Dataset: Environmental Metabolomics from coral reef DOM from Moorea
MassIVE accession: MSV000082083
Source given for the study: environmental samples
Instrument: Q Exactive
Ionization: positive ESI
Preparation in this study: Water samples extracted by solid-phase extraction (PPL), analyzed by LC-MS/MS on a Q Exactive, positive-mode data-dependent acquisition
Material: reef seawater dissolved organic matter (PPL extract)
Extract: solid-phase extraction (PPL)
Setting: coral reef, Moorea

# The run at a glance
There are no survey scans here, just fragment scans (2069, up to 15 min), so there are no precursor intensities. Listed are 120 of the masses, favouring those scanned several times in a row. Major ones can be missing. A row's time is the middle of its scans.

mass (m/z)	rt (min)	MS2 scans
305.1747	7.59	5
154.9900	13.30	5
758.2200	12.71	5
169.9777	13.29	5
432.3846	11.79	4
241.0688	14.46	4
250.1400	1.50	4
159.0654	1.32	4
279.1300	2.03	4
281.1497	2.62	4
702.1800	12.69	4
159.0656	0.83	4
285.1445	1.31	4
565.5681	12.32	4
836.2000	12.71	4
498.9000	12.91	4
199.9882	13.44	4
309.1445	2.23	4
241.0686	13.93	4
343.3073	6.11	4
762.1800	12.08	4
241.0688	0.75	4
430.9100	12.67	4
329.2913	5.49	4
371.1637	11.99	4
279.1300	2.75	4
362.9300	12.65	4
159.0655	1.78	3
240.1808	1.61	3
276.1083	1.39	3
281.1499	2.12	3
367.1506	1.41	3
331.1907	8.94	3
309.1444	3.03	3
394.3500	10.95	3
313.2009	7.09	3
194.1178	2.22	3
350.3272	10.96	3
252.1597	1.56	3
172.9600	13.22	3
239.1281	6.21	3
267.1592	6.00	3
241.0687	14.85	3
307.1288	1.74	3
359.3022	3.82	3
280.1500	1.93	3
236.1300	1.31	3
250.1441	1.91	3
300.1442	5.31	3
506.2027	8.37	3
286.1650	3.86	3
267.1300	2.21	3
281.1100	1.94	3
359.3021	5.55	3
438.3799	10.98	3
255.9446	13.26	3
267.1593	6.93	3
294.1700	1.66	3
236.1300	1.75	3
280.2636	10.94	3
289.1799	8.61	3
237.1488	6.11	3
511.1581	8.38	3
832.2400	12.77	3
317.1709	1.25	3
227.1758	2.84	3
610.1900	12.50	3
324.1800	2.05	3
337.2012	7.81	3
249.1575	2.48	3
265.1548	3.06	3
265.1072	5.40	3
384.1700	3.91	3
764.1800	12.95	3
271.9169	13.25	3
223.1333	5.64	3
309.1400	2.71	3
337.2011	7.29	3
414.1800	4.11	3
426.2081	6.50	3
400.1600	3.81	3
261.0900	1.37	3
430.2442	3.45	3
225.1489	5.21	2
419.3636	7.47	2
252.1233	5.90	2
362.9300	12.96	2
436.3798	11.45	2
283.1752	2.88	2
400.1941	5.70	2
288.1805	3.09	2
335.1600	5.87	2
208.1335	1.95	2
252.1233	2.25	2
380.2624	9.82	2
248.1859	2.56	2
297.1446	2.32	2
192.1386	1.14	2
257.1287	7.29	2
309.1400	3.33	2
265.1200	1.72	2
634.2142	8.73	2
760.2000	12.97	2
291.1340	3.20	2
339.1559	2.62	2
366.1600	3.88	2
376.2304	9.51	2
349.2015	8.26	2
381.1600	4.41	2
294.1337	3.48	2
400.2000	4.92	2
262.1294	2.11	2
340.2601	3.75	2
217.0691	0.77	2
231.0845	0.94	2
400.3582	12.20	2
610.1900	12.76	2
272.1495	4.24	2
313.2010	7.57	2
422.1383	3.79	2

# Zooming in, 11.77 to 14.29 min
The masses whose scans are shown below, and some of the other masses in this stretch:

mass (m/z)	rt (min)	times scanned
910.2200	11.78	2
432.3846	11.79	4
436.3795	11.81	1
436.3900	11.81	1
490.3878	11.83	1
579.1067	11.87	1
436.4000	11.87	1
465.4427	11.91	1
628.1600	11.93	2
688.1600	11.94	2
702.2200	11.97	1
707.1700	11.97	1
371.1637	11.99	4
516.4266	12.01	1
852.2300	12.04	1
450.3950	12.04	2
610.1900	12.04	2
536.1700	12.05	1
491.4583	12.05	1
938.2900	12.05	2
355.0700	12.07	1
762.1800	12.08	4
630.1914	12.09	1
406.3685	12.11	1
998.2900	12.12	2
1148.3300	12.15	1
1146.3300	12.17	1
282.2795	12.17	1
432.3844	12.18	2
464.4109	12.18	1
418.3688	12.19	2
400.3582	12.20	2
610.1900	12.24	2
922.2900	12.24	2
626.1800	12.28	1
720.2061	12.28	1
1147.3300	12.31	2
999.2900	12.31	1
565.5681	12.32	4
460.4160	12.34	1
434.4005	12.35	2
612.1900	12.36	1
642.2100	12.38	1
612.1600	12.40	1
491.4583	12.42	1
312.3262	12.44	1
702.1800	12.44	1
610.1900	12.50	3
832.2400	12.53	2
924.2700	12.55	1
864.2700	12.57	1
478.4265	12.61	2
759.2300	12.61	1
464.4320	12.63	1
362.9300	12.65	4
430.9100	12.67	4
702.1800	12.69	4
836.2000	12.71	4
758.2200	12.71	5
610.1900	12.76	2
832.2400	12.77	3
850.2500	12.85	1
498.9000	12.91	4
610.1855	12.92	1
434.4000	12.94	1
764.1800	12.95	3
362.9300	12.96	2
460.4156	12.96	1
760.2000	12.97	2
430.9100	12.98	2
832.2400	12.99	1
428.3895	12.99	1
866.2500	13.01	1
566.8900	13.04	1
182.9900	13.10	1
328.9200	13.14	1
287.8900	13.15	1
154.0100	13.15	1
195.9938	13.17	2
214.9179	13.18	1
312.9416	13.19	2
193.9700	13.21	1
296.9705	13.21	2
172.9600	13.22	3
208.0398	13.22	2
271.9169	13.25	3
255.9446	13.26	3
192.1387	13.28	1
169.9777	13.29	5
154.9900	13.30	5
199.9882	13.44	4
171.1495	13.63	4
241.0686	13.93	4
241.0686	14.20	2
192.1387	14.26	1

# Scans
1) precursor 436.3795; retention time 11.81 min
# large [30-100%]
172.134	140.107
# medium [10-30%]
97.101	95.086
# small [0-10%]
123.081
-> C27H50NO3+; most likely C27H49NO3 as [M+H]+. No structure assigned. Confidence 0.97.
Assigned peaks: 95.086 C7H11+ | 97.101 C7H13+ | 123.081 C8H11O+ | 140.107 C8H14NO+ | 172.134 C9H18NO2+

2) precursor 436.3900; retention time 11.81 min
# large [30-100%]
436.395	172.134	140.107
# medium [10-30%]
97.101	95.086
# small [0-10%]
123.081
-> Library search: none. Ranked ion formulas (unconfirmed): C26H50N3O2+ 0.86. Top candidate: [M+H]+ of C26H49N3O2. Assuming C26H50N3O2+: fragment formulas: 172.134 C9H18NO2+, 140.107 C8H14NO+, 123.081 C8H11O+, 97.101 C7H13+, 95.086 C7H11+.

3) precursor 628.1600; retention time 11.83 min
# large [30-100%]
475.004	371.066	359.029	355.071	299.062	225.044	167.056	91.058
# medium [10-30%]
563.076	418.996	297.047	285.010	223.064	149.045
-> Likely siloxane background ion. Confidence 0.95.

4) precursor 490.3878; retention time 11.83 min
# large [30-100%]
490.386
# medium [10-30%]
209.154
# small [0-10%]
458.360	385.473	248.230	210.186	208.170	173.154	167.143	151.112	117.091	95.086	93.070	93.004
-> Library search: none. No formula scored well. By mass alone: 173.154 C10H21O2+, 167.143 C11H19O+, 151.112 C10H15O+, 117.091 C6H13O2+, 95.086 C7H11+, 93.070 C7H9+.

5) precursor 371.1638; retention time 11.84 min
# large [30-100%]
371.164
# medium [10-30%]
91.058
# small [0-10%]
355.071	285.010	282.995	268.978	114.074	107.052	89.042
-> Likely siloxane background ion. This scan alone may not settle the call. Confidence 0.93.

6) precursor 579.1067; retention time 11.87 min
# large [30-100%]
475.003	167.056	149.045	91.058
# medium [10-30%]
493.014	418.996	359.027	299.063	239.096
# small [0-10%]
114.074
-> Likely siloxane background ion. Confidence 0.95.

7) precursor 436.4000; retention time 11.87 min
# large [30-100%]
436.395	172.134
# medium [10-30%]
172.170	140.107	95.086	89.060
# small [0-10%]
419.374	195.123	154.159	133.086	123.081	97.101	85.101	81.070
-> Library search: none. No formula scored well. Precursor loses NH3 to 419.374. By mass alone: 172.170 C10H22NO+, 172.134 C9H18NO2+, 154.159 C10H20N+, 140.107 C8H14NO+, 133.086 C6H13O3+, 123.081 C8H11O+, 97.101 C7H13+, 95.086 C7H11+, 89.060 C4H9O2+, 85.101 C6H13+, 81.070 C6H9+. Possible markers: 133.086 (polyethylene glycol unit), 89.060 (polyethylene glycol unit).

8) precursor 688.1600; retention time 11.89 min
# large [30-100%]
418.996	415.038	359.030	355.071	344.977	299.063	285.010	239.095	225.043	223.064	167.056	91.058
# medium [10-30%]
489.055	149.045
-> Likely siloxane background ion. Confidence 0.95.

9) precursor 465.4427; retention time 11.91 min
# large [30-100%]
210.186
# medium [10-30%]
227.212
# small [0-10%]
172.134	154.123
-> The ion is C29H57N2O2+. Confidence 0.96.
Assigned peaks: 154.123 C9H16NO+ | 172.134 C9H18NO2+ | 210.186 C13H24NO+ | 227.212 C13H27N2O+

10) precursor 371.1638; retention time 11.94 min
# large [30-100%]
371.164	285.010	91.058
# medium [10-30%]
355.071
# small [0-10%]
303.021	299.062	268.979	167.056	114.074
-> Likely siloxane background ion. Confidence 0.95.

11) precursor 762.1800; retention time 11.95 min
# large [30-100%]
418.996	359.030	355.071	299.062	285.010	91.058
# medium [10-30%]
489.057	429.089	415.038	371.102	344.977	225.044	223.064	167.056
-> Likely siloxane background ion. Confidence 0.95.

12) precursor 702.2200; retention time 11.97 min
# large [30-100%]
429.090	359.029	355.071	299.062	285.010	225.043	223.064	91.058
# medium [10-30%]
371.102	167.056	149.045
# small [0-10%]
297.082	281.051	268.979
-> Likely siloxane background ion. Confidence 0.95.

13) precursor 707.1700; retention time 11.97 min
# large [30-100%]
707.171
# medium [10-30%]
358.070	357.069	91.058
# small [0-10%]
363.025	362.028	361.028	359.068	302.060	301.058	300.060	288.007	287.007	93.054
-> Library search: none. No formula scored well. By mass alone: 93.054 C3H9O3+.

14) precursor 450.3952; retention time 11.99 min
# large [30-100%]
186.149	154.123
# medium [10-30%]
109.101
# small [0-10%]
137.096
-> The ion is C28H52NO3+. Confidence 1.00. Class: Fatty Acyls.
Assigned peaks: 109.101 C8H13+ | 137.096 C9H13O+ | 154.123 C9H16NO+ | 186.149 C10H20NO2+

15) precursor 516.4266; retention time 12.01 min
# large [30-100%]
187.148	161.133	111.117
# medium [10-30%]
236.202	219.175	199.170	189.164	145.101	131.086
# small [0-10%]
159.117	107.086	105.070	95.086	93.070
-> Best ion formula, uncertain: C29H58NO6+. Another ion of the same compound would help confirm this. Confidence 0.86.
Assigned peaks: 93.070 C7H9+ | 95.086 C7H11+ | 105.070 C8H9+ | 107.086 C8H11+ | 111.117 C8H15+ | 131.086 C10H11+ | 145.101 C11H13+ | 159.117 C12H15+ | 161.133 C12H17+ | 187.148 C14H19+ | 189.164 C14H21+ | 199.170 C12H23O2+ | 219.175 C15H23O+ | 236.202 C15H26NO+

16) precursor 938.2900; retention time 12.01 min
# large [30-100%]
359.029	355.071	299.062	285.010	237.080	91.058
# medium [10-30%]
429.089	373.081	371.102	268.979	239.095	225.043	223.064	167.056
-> Likely siloxane background ion. Confidence 0.95.

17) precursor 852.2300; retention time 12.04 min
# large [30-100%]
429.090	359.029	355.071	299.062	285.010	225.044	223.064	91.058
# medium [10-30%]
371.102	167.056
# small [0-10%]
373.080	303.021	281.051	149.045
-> Likely siloxane background ion. Confidence 0.95.

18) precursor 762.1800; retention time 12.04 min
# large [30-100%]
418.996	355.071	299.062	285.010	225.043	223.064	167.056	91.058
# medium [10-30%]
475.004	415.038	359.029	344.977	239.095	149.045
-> Likely siloxane background ion. Confidence 0.95.

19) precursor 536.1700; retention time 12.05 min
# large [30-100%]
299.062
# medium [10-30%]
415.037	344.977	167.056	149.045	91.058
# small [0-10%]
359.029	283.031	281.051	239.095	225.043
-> Likely siloxane background ion. Confidence 0.95.

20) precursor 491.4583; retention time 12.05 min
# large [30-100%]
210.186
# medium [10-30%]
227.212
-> The ion is C31H59N2O2+. Confidence 0.95.
Assigned peaks: 210.186 C13H24NO+ | 227.212 C13H27N2O+

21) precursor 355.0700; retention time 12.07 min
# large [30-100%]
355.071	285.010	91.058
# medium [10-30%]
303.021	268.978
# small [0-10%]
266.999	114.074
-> Likely siloxane background ion. Confidence 0.95.

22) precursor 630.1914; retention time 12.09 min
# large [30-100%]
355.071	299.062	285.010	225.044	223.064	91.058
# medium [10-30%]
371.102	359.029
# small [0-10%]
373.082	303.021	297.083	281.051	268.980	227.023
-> Likely siloxane background ion. Confidence 0.95.

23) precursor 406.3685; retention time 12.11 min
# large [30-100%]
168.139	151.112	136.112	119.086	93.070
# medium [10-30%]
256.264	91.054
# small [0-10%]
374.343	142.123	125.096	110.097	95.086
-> The ion is C26H48NO2+. Confidence 0.98.
Assigned peaks: 91.054 C7H7+ | 93.070 C7H9+ | 95.086 C7H11+ | 110.097 C7H12N+ | 119.086 C9H11+ | 125.096 C8H13O+ | 136.112 C9H14N+ | 142.123 C8H16NO+ | 151.112 C10H15O+ | 168.139 C10H18NO+ | 256.264 C16H34NO+ | 374.343 C25H44NO+

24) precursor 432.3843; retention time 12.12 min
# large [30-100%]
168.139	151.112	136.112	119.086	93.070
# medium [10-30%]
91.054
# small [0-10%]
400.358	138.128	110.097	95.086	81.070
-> C28H50NO2+; most likely C28H49NO2 as [M+H]+. No structure assigned. Confidence 0.73.
Assigned peaks: 81.070 C6H9+ | 91.054 C7H7+ | 93.070 C7H9+ | 95.086 C7H11+ | 110.097 C7H12N+ | 119.086 C9H11+ | 136.112 C9H14N+ | 138.128 C9H16N+ | 151.112 C10H15O+ | 168.139 C10H18NO+ | 400.358 C27H46NO+

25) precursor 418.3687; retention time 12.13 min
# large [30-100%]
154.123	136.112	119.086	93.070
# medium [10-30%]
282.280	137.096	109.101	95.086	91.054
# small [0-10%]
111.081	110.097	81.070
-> Best ion formula, uncertain: C27H48NO2+. Confidence 0.60.
Assigned peaks: 81.070 C6H9+ | 91.054 C7H7+ | 93.070 C7H9+ | 95.086 C7H11+ | 109.101 C8H13+ | 110.097 C7H12N+ | 111.081 C7H11O+ | 119.086 C9H11+ | 136.112 C9H14N+ | 137.096 C9H13O+ | 154.123 C9H16NO+ | 282.280 C18H36NO+

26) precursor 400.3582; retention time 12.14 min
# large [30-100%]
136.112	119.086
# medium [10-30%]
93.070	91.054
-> The ion is C27H46NO+. Confidence 1.00.
Assigned peaks: 91.054 C7H7+ | 93.070 C7H9+ | 119.086 C9H11+ | 136.112 C9H14N+

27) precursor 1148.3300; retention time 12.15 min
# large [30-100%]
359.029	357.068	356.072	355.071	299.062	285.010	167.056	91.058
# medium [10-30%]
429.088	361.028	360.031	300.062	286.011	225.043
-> Likely siloxane background ion. Confidence 0.95.

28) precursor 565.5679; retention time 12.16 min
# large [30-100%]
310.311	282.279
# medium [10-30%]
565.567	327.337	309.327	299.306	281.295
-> [M+H]+ of C36H72N2O2; probably N-[2-(hexadecanoylamino)ethyl]octadecanamide, CCCCCCCCCCCCCCCCCC(=O)NCCNC(=O)CCCCCCCCCCCCCCC or a near isomer. Confidence 0.73. Class: Fatty Acyls.
Assigned peaks: 281.295 C18H37N2+ | 282.279 C18H36NO+ | 299.306 C18H39N2O+ | 309.327 C20H41N2+ | 310.311 C20H40NO+ | 327.337 C20H43N2O+ | 565.567 precursor

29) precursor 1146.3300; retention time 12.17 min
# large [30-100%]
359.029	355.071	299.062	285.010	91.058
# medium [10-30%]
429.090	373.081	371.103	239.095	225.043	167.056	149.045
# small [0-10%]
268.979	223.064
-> Likely siloxane background ion. Confidence 0.95.

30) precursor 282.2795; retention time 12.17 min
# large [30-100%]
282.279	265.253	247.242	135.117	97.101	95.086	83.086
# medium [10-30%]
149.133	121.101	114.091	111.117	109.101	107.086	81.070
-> The ion is C18H36NO+. Confidence 1.00. Class: Fatty Acyls. May be an in-source fragment.
Assigned peaks: 81.070 C6H9+ | 83.086 C6H11+ | 95.086 C7H11+ | 97.101 C7H13+ | 107.086 C8H11+ | 109.101 C8H13+ | 111.117 C8H15+ | 114.091 C6H12NO+ | 121.101 C9H13+ | 135.117 C10H15+ | 149.133 C11H17+ | 247.242 C18H31+ | 265.253 C18H33O+ | 282.279 precursor

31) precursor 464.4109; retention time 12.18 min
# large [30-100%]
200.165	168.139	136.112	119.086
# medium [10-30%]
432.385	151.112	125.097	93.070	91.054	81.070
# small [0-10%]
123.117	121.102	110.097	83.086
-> C29H54NO3+; most likely C29H53NO3 as [M+H]+. No structure assigned. Confidence 0.91.
Assigned peaks: 81.070 C6H9+ | 83.086 C6H11+ | 91.054 C7H7+ | 93.070 C7H9+ | 110.097 C7H12N+ | 119.086 C9H11+ | 121.102 C9H13+ | 123.117 C9H15+ | 125.097 C8H13O+ | 136.112 C9H14N+ | 151.112 C10H15O+ | 168.139 C10H18NO+ | 200.165 C11H22NO2+ | 432.385 C28H50NO2+

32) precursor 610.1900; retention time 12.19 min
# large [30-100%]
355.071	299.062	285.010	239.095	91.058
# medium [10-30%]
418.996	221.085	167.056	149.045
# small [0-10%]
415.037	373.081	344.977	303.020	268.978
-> Likely siloxane background ion. Confidence 0.95.

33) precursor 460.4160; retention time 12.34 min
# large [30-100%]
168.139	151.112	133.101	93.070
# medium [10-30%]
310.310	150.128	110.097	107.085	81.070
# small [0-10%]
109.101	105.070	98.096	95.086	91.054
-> The ion is C30H54NO2+. Confidence 0.97.
Assigned peaks: 81.070 C6H9+ | 91.054 C7H7+ | 93.070 C7H9+ | 95.086 C7H11+ | 98.096 C6H12N+ | 105.070 C8H9+ | 107.085 C8H11+ | 109.101 C8H13+ | 110.097 C7H12N+ | 133.101 C10H13+ | 150.128 C10H16N+ | 151.112 C10H15O+ | 168.139 C10H18NO+ | 310.310 C20H40NO+

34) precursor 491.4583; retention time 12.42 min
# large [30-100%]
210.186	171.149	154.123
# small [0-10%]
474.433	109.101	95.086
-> The ion is C31H59N2O2+. Confidence 0.94.
Assigned peaks: 95.086 C7H11+ | 109.101 C8H13+ | 154.123 C9H16NO+ | 171.149 C9H19N2O+ | 210.186 C13H24NO+

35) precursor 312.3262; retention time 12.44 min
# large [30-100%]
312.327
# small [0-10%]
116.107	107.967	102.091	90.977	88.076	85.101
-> C20H42NO+; most likely C20H41NO as [M+H]+. No structure assigned. Confidence 0.99.
Possible structures for C20H41NO [M+H]+ (probability): 0.22 Icosanamide, CCCCCCCCCCCCCCCCCCCC(N)=O | 0.04 N-octadecylacetamide, CCCCCCCCCCCCCCCCCCNC(C)=O | 0.74 none of these
Assigned peaks: 85.101 C6H13+ | 88.076 C4H10NO+ | 102.091 C5H12NO+ | 116.107 C6H14NO+ | 312.327 precursor

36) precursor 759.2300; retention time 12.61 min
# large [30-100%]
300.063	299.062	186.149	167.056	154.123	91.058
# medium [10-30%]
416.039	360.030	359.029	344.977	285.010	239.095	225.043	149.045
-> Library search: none. No formula scored well. By mass alone: 154.123 C9H16NO+.

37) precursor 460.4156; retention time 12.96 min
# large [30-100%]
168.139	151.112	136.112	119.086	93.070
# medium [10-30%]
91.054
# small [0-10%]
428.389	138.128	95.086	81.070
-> The ion is C30H54NO2+. Confidence 0.97.
Assigned peaks: 81.070 C6H9+ | 91.054 C7H7+ | 93.070 C7H9+ | 95.086 C7H11+ | 119.086 C9H11+ | 136.112 C9H14N+ | 138.128 C9H16N+ | 151.112 C10H15O+ | 168.139 C10H18NO+ | 428.389 C29H50NO+

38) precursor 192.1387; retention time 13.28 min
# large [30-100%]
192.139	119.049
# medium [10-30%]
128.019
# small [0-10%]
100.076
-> The ion is C12H18NO+. Confidence 1.00. Class: Benzene and substituted derivatives.
Assigned peaks: 100.076 C5H10NO+ | 119.049 C8H7O+ | 192.139 precursor

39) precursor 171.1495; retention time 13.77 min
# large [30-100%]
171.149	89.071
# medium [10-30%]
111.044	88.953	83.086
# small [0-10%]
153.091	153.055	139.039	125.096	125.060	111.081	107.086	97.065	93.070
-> C9H19N2O+; most likely C9H18N2O as [M+H]+. No structure assigned. Confidence 0.95.
Assigned peaks: 83.086 C6H11+ | 89.071 C3H9N2O+ | 93.070 C7H9+ | 97.065 C6H9O+ | 107.086 C8H11+ | 111.081 C7H11O+ | 125.096 C8H13O+ | 171.149 precursor

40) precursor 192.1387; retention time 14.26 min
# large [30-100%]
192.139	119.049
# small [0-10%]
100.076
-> The ion is C12H18NO+. Confidence 1.00.
Assigned peaks: 100.076 C5H10NO+ | 119.049 C8H7O+ | 192.139 precursor

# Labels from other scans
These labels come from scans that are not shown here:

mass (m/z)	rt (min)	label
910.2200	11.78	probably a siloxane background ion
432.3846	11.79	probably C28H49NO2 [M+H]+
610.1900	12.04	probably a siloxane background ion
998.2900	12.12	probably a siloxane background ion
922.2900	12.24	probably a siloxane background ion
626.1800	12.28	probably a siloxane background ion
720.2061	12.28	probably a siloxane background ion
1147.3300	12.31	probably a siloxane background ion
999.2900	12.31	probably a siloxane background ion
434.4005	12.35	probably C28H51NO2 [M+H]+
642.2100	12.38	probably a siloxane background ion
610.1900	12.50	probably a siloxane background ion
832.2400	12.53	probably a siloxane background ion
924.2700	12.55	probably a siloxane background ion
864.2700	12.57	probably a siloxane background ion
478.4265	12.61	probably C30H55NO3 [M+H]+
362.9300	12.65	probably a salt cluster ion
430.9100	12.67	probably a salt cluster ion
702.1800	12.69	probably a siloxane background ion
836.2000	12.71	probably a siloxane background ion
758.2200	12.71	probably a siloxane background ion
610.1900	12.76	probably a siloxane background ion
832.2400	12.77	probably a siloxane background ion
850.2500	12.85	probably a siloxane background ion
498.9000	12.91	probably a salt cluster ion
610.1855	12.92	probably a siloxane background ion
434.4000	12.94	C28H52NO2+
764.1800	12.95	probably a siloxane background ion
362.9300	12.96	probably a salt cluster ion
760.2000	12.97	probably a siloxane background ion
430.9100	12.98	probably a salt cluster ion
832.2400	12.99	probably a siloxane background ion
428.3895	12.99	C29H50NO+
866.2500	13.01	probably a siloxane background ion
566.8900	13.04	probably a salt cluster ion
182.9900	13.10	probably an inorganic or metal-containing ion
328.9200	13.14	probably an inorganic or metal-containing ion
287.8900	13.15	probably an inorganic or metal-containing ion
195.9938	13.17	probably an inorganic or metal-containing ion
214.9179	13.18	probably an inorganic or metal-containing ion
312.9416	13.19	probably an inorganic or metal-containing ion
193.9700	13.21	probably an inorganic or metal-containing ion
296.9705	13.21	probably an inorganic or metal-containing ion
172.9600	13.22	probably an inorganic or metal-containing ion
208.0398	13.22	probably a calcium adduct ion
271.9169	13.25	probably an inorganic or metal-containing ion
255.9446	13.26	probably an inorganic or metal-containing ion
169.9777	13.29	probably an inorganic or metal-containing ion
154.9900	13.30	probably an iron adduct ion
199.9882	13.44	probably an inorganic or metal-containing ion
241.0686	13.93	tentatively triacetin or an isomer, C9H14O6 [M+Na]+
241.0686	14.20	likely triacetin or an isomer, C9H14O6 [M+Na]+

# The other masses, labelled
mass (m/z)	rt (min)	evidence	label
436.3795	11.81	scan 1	probably C27H49NO3 [M+H]+
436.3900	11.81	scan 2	not assigned
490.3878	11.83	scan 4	not assigned
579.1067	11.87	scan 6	probably a siloxane background ion
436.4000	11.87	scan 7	not assigned
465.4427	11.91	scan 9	C29H57N2O2+
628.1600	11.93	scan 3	probably a siloxane background ion
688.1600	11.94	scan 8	probably a siloxane background ion
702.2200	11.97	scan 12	probably a siloxane background ion
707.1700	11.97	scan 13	not assigned
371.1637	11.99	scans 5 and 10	probably a siloxane background ion
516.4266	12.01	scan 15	tentatively C29H58NO6+
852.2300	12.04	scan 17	probably a siloxane background ion
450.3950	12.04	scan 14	C28H52NO3+
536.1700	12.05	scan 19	probably a siloxane background ion
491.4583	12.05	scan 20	C31H59N2O2+
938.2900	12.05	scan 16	probably a siloxane background ion
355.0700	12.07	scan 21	probably a siloxane background ion
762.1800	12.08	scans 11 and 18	probably a siloxane background ion
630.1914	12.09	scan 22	probably a siloxane background ion
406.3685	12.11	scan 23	C26H48NO2+
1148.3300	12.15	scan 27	probably a siloxane background ion
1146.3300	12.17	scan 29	probably a siloxane background ion
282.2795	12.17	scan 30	C18H36NO+
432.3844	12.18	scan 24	probably C28H49NO2 [M+H]+
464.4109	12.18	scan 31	probably C29H53NO3 [M+H]+
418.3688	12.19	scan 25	tentatively C27H48NO2+
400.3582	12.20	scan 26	C27H46NO+
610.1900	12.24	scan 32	probably a siloxane background ion
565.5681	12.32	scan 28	likely N-[2-(hexadecanoylamino)ethyl]octadecanamide or an isomer, C36H72N2O2 [M+H]+, usually a lab contaminant
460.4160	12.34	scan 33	C30H54NO2+
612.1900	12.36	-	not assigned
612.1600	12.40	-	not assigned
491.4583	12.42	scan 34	C31H59N2O2+
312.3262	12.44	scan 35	probably C20H41NO [M+H]+
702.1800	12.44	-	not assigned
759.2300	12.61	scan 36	not assigned
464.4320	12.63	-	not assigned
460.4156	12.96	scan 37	C30H54NO2+
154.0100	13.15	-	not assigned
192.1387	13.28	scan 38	C12H18NO+
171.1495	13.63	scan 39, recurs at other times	probably C9H18N2O [M+H]+ (perhaps background, or a peak's tail)
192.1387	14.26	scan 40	C12H18NO+